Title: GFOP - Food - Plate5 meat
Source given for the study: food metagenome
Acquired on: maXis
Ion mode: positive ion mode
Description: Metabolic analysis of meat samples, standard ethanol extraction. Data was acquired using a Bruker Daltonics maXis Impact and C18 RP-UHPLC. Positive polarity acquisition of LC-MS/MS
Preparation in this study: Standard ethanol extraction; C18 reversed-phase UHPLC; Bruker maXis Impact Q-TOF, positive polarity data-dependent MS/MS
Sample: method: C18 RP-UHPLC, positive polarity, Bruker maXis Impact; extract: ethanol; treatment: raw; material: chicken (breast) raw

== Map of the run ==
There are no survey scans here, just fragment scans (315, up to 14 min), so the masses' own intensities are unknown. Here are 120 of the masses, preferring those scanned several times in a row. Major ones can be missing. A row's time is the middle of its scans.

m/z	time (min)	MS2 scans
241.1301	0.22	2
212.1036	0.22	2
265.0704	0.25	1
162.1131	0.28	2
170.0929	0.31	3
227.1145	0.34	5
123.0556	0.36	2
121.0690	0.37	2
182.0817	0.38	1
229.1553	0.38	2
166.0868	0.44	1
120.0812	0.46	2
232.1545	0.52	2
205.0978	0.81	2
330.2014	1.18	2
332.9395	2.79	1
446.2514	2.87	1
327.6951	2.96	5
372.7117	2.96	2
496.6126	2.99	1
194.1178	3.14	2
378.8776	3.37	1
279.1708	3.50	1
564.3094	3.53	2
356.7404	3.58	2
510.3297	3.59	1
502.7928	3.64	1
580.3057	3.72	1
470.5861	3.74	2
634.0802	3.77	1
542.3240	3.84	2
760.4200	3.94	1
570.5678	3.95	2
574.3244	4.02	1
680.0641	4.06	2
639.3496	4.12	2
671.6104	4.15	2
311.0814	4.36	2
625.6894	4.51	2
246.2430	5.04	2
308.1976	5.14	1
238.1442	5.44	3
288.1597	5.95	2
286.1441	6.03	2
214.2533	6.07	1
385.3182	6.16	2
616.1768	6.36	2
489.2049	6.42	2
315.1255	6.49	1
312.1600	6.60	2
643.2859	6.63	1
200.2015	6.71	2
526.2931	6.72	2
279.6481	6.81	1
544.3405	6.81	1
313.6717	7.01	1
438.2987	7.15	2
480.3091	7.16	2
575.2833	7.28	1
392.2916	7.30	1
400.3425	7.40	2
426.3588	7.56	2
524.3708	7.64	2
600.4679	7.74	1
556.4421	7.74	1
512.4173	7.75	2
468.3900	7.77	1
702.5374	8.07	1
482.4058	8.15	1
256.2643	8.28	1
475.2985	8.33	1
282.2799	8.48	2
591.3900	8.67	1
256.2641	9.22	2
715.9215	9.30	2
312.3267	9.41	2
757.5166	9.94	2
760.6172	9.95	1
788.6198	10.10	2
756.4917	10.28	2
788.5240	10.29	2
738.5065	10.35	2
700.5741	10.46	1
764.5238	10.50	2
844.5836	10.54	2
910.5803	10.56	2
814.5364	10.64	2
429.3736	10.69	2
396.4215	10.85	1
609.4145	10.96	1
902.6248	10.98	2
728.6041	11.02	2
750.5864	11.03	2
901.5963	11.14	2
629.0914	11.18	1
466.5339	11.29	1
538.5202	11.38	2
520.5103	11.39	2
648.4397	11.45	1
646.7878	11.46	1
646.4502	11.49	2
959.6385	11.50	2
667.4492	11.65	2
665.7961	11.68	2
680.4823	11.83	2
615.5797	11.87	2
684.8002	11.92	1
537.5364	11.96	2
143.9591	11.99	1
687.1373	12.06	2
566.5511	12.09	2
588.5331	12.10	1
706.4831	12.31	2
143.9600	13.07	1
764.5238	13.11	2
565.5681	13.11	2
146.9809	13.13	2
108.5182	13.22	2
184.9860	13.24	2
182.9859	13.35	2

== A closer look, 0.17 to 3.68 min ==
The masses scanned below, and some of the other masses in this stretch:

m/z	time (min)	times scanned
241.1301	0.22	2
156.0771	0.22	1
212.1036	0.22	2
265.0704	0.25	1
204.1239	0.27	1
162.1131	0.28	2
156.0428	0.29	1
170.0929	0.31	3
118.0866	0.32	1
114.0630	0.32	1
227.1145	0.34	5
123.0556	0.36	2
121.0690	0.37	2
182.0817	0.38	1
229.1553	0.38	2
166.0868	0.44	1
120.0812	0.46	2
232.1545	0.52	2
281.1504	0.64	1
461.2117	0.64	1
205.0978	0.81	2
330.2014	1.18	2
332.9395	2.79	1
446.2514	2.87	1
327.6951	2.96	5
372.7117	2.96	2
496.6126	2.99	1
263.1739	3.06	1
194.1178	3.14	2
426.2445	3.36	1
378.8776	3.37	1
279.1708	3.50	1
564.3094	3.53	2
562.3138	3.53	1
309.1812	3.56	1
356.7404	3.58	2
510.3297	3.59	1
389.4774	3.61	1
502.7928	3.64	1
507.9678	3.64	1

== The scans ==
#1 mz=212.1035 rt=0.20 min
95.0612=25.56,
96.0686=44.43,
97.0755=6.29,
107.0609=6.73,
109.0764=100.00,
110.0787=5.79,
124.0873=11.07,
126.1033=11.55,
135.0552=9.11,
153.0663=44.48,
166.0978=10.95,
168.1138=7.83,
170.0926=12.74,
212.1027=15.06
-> [M+H]+ of C9H13N3O3, probably N-Acetyl-3-methylhistidine, CC(=O)NC(Cc1cncn1C)C(=O)O. Confidence 0.78.
Structure candidates for C9H13N3O3 [M+H]+, most likely first: N-Acetyl-3-methylhistidine, CC(=O)NC(Cc1cncn1C)C(=O)O 78% | N-Acetyl-1-methyl-histidine, CC(=O)NC(Cc1cn(C)cn1)C(=O)O 3% | something else 19%
Peak assignments: 95.0612 C5H7N2+ from *Cc1cncn1C | 97.0755 C5H9N2+ from *Cc1cncn1C | 107.0609 C6H7N2+ | 109.0764 C6H9N2+ | 124.0873 C6H10N3+ | 126.1033 C6H12N3+ | 135.0552 C7H7N2O+ | 153.0663 C7H9N2O2+ from *C(Cc1cncn1C)C(=O)O | 166.0978 C8H12N3O+ | 168.1138 C8H14N3O+ | 170.0926 C7H12N3O2+ | 212.1027 precursor

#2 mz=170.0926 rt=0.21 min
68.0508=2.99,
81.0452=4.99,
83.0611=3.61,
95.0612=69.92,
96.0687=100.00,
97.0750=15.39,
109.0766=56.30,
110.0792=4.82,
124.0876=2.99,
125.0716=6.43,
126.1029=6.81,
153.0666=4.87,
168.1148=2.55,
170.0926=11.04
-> Level 2: 3-methylhistidine | C7H11N3O2 | [M+H]+ | Cn1cncc1CC(N)C(=O)O. Compound class: Carboxylic acids and derivatives.
Peak assignments: 81.0452 C4H5N2+ from *c1cncn1C | 83.0611 C4H7N2+ from *c1cncn1C | 95.0612 C5H7N2+ from *Cc1cncn1C | 109.0766 C6H9N2+ | 125.0716 C6H9N2O+ | 126.1029 C6H12N3+ | 153.0666 C7H9N2O2+ | 170.0926 precursor

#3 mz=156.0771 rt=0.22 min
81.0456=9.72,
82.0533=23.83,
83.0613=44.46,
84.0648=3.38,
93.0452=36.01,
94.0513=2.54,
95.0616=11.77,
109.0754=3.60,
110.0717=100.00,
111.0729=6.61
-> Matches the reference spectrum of histidine. Formula C6H9N3O2, ion [M+H]+, structure NC(Cc1cnc[nH]1)C(=O)O.
Peak assignments: 81.0456 C4H5N2+ from *Cc1cnc[nH]1 | 83.0613 C4H7N2+ from *Cc1cnc[nH]1 | 93.0452 C5H5N2+ | 95.0616 C5H7N2+ | 110.0717 C5H8N3+ histidine immonium

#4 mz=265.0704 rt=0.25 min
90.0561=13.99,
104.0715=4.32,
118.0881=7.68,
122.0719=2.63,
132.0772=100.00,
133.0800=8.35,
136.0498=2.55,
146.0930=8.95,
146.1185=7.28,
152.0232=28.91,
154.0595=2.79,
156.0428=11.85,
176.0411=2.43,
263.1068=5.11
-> [M+K]+ of C9H14N4O3; best candidate, uncertain: Carnosine, NCCC(=O)NC(Cc1cnc[nH]1)C(=O)O. This ion alone may not settle the call. Confidence 0.69.
Peak assignments: 90.0561 C3H8NO2+ | 104.0715 C4H10NO2+ | 132.0772 C4H10N3O2+ | 146.0930 C5H12N3O2+ | 152.0232 C4H7KN3O+ | 156.0428 C5H11KNO2+

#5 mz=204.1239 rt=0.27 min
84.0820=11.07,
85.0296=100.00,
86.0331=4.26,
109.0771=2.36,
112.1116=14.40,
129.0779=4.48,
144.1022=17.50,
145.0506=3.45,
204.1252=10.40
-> The ion is C9H18NO4+. Confidence 1.00.
Peak assignments: 84.0820 C5H10N+ | 85.0296 C4H5O2+ | 112.1116 C7H14N+ | 144.1022 C7H14NO2+ | 204.1252 precursor

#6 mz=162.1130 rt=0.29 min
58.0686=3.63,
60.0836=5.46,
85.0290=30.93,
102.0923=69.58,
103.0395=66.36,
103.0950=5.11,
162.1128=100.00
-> The ion is C7H16NO3+. Confidence 1.00.
Peak assignments: 85.0290 C4H5O2+ | 102.0923 C5H12NO+ | 103.0395 C4H7O3+ | 162.1128 precursor

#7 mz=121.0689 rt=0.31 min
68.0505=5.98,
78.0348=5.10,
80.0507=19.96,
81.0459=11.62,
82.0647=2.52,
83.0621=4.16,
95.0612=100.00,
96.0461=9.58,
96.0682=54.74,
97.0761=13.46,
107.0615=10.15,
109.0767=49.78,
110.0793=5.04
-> No confident formula. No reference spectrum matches.

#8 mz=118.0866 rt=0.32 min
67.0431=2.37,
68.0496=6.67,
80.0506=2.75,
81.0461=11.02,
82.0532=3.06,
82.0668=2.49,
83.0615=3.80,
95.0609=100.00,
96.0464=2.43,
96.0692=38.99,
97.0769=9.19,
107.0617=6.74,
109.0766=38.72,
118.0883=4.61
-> The ion is C5H12NO2+. A better scan would help confirm this. Some main peaks are unassigned, so the spectrum may be mixed.

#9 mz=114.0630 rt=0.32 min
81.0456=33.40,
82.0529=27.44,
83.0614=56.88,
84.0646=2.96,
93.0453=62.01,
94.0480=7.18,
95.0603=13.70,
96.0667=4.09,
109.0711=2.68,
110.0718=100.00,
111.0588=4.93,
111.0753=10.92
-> No confident formula. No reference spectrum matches.

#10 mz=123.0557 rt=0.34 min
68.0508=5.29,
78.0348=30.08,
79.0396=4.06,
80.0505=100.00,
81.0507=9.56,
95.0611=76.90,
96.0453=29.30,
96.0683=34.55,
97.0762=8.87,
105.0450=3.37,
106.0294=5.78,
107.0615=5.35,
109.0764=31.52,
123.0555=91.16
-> [M+H]+ of C6H6N2O, probably Nicotinamide, NC(=O)c1cccnc1. Confidence 0.73. Class: Pyridines and derivatives.
Structure candidates for C6H6N2O [M+H]+, most likely first: Nicotinamide, NC(=O)c1cccnc1 73% | 1,4-dihydrofuro[3,4-b]pyrrol-6-imine, N=C1OCc2cc[nH]c21 8% | Isonicotinamide, NC(=O)c1ccncc1 6% | 4H-furo[3,2-b]pyrrol-2-amine, Nc1cc2[nH]ccc2o1 3% | something else 10%
Peak assignments: 78.0348 C5H4N+ | 80.0505 C5H6N+ | 95.0611 C5H7N2+ | 96.0453 C5H6NO+ | 106.0294 C6H4NO+ | 123.0555 precursor

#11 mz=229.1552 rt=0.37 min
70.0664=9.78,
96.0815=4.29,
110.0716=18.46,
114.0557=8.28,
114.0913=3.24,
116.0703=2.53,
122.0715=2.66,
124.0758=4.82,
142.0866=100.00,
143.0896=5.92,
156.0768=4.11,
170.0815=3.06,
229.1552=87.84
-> [M]+ of C11H21N2O3, probably Tmap, CC(C(=O)N1CCCC1C(=O)[O-])[N+](C)(C)C. Confidence 0.77.
Structure candidates for C11H20N2O3 [M]+, most likely first: Tmap, CC(C(=O)N1CCCC1C(=O)[O-])[N+](C)(C)C 77% | something else 23%
Peak assignments: 96.0815 C6H10N+ | 114.0557 C5H8NO2+ | 124.0758 C7H10NO+ | 142.0866 C7H12NO2+ | 229.1552 precursor

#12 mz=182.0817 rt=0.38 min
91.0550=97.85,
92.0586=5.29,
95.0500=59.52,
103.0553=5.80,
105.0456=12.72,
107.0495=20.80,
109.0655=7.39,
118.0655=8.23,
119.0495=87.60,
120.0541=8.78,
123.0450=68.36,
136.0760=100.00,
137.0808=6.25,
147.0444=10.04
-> Level 2: Tyrosine | C9H11NO3 | [M+H]+ | c1cc(O)ccc1CC(N)C(=O)O. Belongs to Carboxylic acids and derivatives.
Peak assignments: 91.0550 C7H7+ benzyl/tropylium | 95.0500 C6H7O+ from *c1ccc(O)cc1 | 103.0553 C8H7+ | 107.0495 C7H7O+ hydroxybenzyl | 109.0655 C7H9O+ from *Cc1ccc(O)cc1 | 118.0655 C8H8N+ | 119.0495 C8H7O+ | 123.0450 C7H7O2+ | 136.0760 C8H10NO+ tyrosine immonium | 147.0444 C9H7O2+

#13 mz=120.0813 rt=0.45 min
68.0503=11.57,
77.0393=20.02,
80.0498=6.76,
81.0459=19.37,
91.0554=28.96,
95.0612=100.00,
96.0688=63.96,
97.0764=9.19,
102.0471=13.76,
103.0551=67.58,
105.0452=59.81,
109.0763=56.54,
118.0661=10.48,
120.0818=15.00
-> The ion is C8H10N+. A better scan would help confirm this. Some main peaks are unassigned, so the spectrum may be mixed.

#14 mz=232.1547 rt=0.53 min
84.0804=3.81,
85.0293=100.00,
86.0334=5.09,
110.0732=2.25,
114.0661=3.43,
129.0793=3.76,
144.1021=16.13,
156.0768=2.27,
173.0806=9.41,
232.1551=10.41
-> [M+H]+ of CAR 4:0, C11H21NO4 (rule-based lipid annotation). The spectrum gives chain length, not branching or attachment site.
Peak assignments: 85.0293 C4H5O2+ | 144.1021 C7H14NO2+ | 173.0806 C8H13O4+ | 232.1551 precursor

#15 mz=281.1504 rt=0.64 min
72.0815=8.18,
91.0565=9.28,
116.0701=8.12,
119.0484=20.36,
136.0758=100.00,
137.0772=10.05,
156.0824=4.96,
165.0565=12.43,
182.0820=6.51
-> Neutral formula C14H20N2O4 ([M+H]+); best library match Tyrosyl-Valine, SMILES CC(C)C(NC(=O)C(N)Cc1ccc(O)cc1)C(=O)O.
Peak assignments: 72.0815 C4H10N+ valine immonium | 116.0701 C5H10NO2+ from *NC(C(=O)O)C(C)C | 136.0758 C8H10NO+ tyrosine immonium | 182.0820 C9H12NO3+

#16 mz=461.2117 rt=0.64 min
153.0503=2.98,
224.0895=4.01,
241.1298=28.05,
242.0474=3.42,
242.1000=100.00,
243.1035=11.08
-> The ion is C18H34N2NaO10+. Confidence 0.97.
Peak assignments: 224.0895 C9H15NNaO4+ | 241.1298 C9H21O7+ | 242.1000 C9H17NNaO5+

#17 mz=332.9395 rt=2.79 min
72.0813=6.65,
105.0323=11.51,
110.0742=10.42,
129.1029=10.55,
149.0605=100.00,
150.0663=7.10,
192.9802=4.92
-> By mass alone: 129.1029 C6H13N2O+, 72.0813 C4H10N+. No confident formula. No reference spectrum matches.

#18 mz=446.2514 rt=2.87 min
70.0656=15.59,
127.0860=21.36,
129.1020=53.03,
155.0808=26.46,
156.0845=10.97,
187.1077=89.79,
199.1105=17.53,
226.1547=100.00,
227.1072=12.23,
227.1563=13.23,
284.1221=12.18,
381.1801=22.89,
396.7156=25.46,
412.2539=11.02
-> By mass alone: 70.0656 C4H8N+. Possible markers: 70.0656 (proline immonium). No confident formula. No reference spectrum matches.

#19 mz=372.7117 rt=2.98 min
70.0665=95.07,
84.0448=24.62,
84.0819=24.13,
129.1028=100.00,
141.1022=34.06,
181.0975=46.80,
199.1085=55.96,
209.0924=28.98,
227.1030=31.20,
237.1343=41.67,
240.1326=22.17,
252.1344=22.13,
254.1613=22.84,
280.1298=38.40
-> By mass alone: 84.0819 C5H10N+, 84.0448 C4H6NO+. Possible markers: 84.0819 (lysine or pipecolate immonium), 84.0448 (glutamate or glutamine fragment). No confident formula. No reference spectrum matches.

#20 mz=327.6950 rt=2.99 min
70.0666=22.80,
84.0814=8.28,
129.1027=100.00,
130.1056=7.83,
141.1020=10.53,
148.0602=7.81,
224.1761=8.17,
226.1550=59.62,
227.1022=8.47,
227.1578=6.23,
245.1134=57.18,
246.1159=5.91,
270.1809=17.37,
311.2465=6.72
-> By mass alone: 84.0814 C5H10N+. No confident formula. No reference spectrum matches.

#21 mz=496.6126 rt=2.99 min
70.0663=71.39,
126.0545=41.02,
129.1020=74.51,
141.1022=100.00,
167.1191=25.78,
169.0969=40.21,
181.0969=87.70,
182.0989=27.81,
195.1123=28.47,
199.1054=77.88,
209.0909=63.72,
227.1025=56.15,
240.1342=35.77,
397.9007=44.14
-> By mass alone: 167.1191 C9H15N2O+, 70.0663 C4H8N+. Possible markers: 70.0663 (proline immonium). No confident formula. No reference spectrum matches.

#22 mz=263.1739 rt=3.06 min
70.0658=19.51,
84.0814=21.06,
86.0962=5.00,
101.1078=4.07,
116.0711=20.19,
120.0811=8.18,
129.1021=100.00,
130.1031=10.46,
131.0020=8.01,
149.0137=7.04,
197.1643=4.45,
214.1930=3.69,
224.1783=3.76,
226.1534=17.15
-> By mass alone: 120.0811 C8H10N+, 116.0711 C5H10NO2+, 86.0962 C5H12N+, 84.0814 C5H10N+, 70.0658 C4H8N+. Possible markers: 84.0814 (lysine or pipecolate immonium), 70.0658 (proline immonium). No confident formula. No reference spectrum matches.

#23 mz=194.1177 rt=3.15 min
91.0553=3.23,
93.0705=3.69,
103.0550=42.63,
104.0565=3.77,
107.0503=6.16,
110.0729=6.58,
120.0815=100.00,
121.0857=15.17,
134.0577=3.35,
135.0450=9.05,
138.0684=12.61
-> [M+H]+ of C11H15NO2; best candidate, uncertain: Ethyl L-phenylalanate, CCOC(=O)C(N)Cc1ccccc1. Confidence 0.63.
Structure candidates for C11H15NO2 [M+H]+, most likely first: Ethyl L-phenylalanate, CCOC(=O)C(N)Cc1ccccc1 63% | something else 37%
Peak assignments: 103.0550 C8H7+ | 107.0503 C7H7O+ | 120.0815 C8H10N+ | 135.0450 C8H7O2+ | 138.0684 C8H10O2+•

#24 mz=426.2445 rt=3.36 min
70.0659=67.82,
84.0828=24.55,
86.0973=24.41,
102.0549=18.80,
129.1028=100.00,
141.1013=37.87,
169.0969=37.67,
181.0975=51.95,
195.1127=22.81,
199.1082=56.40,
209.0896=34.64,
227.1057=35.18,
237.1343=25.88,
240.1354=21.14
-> By mass alone: 102.0549 C4H8NO2+, 86.0973 C5H12N+, 70.0659 C4H8N+. Possible markers: 86.0973 (leucine or isoleucine immonium), 70.0659 (proline immonium). No confident formula. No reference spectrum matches.

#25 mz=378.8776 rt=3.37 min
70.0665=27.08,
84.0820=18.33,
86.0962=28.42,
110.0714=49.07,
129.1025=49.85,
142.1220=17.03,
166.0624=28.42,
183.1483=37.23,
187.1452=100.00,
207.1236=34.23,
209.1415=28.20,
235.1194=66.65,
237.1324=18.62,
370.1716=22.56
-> By mass alone: 110.0714 C5H8N3+, 86.0962 C5H12N+, 84.0820 C5H10N+. Possible markers: 110.0714 (histidine immonium), 86.0962 (leucine or isoleucine immonium), 84.0820 (lysine or pipecolate immonium). No confident formula. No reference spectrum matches.

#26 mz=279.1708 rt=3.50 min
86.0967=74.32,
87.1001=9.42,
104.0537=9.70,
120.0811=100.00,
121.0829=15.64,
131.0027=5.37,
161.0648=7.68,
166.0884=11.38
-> Tentatively H-Phe-Leu-OH, CC(C)CC(NC(=O)C(N)Cc1ccccc1)C(=O)O or a related isomer (C15H22N2O3, [M+H]+). Confidence 0.54. Class: Carboxylic acids and derivatives.
Peak assignments: 86.0967 C5H12N+ | 120.0811 C8H10N+

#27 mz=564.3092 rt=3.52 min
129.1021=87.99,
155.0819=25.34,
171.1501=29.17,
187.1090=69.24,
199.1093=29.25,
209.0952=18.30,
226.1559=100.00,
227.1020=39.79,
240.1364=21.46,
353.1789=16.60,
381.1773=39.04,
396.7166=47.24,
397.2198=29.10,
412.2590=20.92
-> By mass alone: 171.1501 C9H19N2O+. No confident formula. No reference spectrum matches.

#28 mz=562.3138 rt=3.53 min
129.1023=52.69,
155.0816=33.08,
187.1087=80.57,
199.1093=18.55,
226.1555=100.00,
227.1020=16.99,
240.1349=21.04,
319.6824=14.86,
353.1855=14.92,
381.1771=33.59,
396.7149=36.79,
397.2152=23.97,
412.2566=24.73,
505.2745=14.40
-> No confident formula. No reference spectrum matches.

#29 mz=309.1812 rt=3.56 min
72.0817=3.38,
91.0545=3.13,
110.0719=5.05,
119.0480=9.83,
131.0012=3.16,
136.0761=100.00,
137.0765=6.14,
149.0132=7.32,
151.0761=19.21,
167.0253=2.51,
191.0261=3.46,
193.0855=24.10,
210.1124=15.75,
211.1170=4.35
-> Likely formula C16H24N2O4 ([M+H]+, ion C16H25N2O4+). Confidence 0.98. Class: Carboxylic acids and derivatives.
Structure candidates for C16H24N2O4 [M+H]+, most likely first: CCOC(=O)C(Cc1ccc(O)cc1)NC(=O)C(N)C(C)C (in silico) 20% | something else 80%
Peak assignments: 136.0761 C8H10NO+ | 151.0761 C9H11O2+ | 193.0855 C11H13O3+ | 210.1124 C11H16NO3+

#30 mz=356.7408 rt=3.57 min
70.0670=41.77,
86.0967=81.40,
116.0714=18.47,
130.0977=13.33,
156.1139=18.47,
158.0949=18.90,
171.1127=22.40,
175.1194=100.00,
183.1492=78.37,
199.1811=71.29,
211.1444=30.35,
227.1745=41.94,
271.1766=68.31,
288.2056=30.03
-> By mass alone: 130.0977 C5H12N3O+, 116.0714 C5H10NO2+, 86.0967 C5H12N+. Possible markers: 86.0967 (leucine or isoleucine immonium). No confident formula. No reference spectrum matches.

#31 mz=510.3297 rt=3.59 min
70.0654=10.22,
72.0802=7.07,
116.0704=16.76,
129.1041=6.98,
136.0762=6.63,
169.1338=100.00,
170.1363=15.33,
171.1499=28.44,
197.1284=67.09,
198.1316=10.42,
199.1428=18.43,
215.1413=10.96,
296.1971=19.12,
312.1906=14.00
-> Tentatively CC(C)C(N)C(=O)NC(C(=O)N1CCCC1C(=O)NC(C(=O)N1CCCC1C(=O)O)C(C)C)C(C)C or a related isomer (C25H43N5O6, [M+H]+). Confidence 0.70. Class: Polypeptides.
Peak assignments: 70.0654 C4H8N+ | 72.0802 C4H10N+ | 116.0704 C5H10NO2+ | 136.0762 C8H10NO+ | 169.1338 C9H17N2O+ | 171.1499 C9H19N2O+ | 197.1284 C10H17N2O2+ | 215.1413 C13H17N3+• | 296.1971 C15H26N3O3+ | 312.1906 C10H26N5O6+

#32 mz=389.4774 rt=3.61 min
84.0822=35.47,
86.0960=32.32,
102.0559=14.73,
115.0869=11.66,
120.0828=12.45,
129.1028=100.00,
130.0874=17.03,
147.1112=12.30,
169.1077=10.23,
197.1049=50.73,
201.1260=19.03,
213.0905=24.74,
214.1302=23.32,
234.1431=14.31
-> By mass alone: 130.0874 C6H12NO2+, 129.1028 C6H13N2O+, 115.0869 C5H11N2O+, 102.0559 C4H8NO2+, 86.0960 C5H12N+. Possible markers: 86.0960 (leucine or isoleucine immonium). No confident formula. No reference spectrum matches.

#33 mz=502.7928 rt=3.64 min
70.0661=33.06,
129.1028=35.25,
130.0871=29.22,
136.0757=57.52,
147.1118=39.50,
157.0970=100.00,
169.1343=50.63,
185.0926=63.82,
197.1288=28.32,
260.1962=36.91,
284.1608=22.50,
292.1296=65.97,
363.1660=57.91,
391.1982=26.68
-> By mass alone: 130.0871 C6H12NO2+, 70.0661 C4H8N+. Possible markers: 70.0661 (proline immonium). No confident formula. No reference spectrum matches.

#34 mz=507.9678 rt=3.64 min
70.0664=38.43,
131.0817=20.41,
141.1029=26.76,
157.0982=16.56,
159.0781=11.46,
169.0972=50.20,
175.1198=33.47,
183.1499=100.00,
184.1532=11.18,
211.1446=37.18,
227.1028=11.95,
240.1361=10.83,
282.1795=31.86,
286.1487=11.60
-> By mass alone: 141.1029 C7H13N2O+, 131.0817 C5H11N2O2+. No confident formula. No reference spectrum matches.

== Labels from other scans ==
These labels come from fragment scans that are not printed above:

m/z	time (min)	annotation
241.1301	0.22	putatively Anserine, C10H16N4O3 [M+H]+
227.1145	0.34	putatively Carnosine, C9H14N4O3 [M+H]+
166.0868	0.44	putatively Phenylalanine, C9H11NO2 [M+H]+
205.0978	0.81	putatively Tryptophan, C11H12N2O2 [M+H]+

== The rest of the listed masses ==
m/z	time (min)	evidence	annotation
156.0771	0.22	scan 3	putatively histidine, C6H9N3O2 [M+H]+
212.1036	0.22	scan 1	likely N-Acetyl-3-methylhistidine, C9H13N3O3 [M+H]+
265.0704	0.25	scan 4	tentatively Carnosine, C9H14N4O3 [M+K]+
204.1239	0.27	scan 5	C9H18NO4+
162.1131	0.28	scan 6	C7H16NO3+
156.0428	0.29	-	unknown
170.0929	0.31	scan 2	putatively 3-methylhistidine, C7H11N3O2 [M+H]+
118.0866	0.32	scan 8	probably C5H12NO2+ (the spectrum may be mixed)
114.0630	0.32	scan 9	unknown
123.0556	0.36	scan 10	likely Nicotinamide, C6H6N2O [M+H]+
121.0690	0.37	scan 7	unknown
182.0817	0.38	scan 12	putatively Tyrosine, C9H11NO3 [M+H]+
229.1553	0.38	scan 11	likely Tmap, C11H21N2O3 [M]+
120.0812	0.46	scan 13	probably C8H10N+ (the spectrum may be mixed)
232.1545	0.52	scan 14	CAR 4:0, C11H21NO4 [M+H]+
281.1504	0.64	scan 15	putatively Tyrosyl-Valine, C14H20N2O4 [M+H]+
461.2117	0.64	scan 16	C18H34N2NaO10+
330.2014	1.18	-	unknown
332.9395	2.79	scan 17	unknown
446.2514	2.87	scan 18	unknown
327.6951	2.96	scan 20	unknown
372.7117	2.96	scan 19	unknown
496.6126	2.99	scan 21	unknown
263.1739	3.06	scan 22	unknown
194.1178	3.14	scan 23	tentatively Ethyl L-phenylalanate, C11H15NO2 [M+H]+
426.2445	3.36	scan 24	unknown
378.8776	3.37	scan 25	unknown
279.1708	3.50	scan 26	tentatively H-Phe-Leu-OH or an isomer, C15H22N2O3 [M+H]+
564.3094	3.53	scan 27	unknown
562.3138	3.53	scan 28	unknown
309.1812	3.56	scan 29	probably C16H24N2O4 [M+H]+
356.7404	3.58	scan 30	unknown
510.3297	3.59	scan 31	tentatively CC(C)C(N)C(=O)NC(C(=O)N1CCCC1C(=O)NC(C(=O)N1CCCC1C(=O)O)C(C)C)C(C)C or an isomer, C25H43N5O6 [M+H]+
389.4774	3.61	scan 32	unknown
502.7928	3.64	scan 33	unknown
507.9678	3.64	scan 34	unknown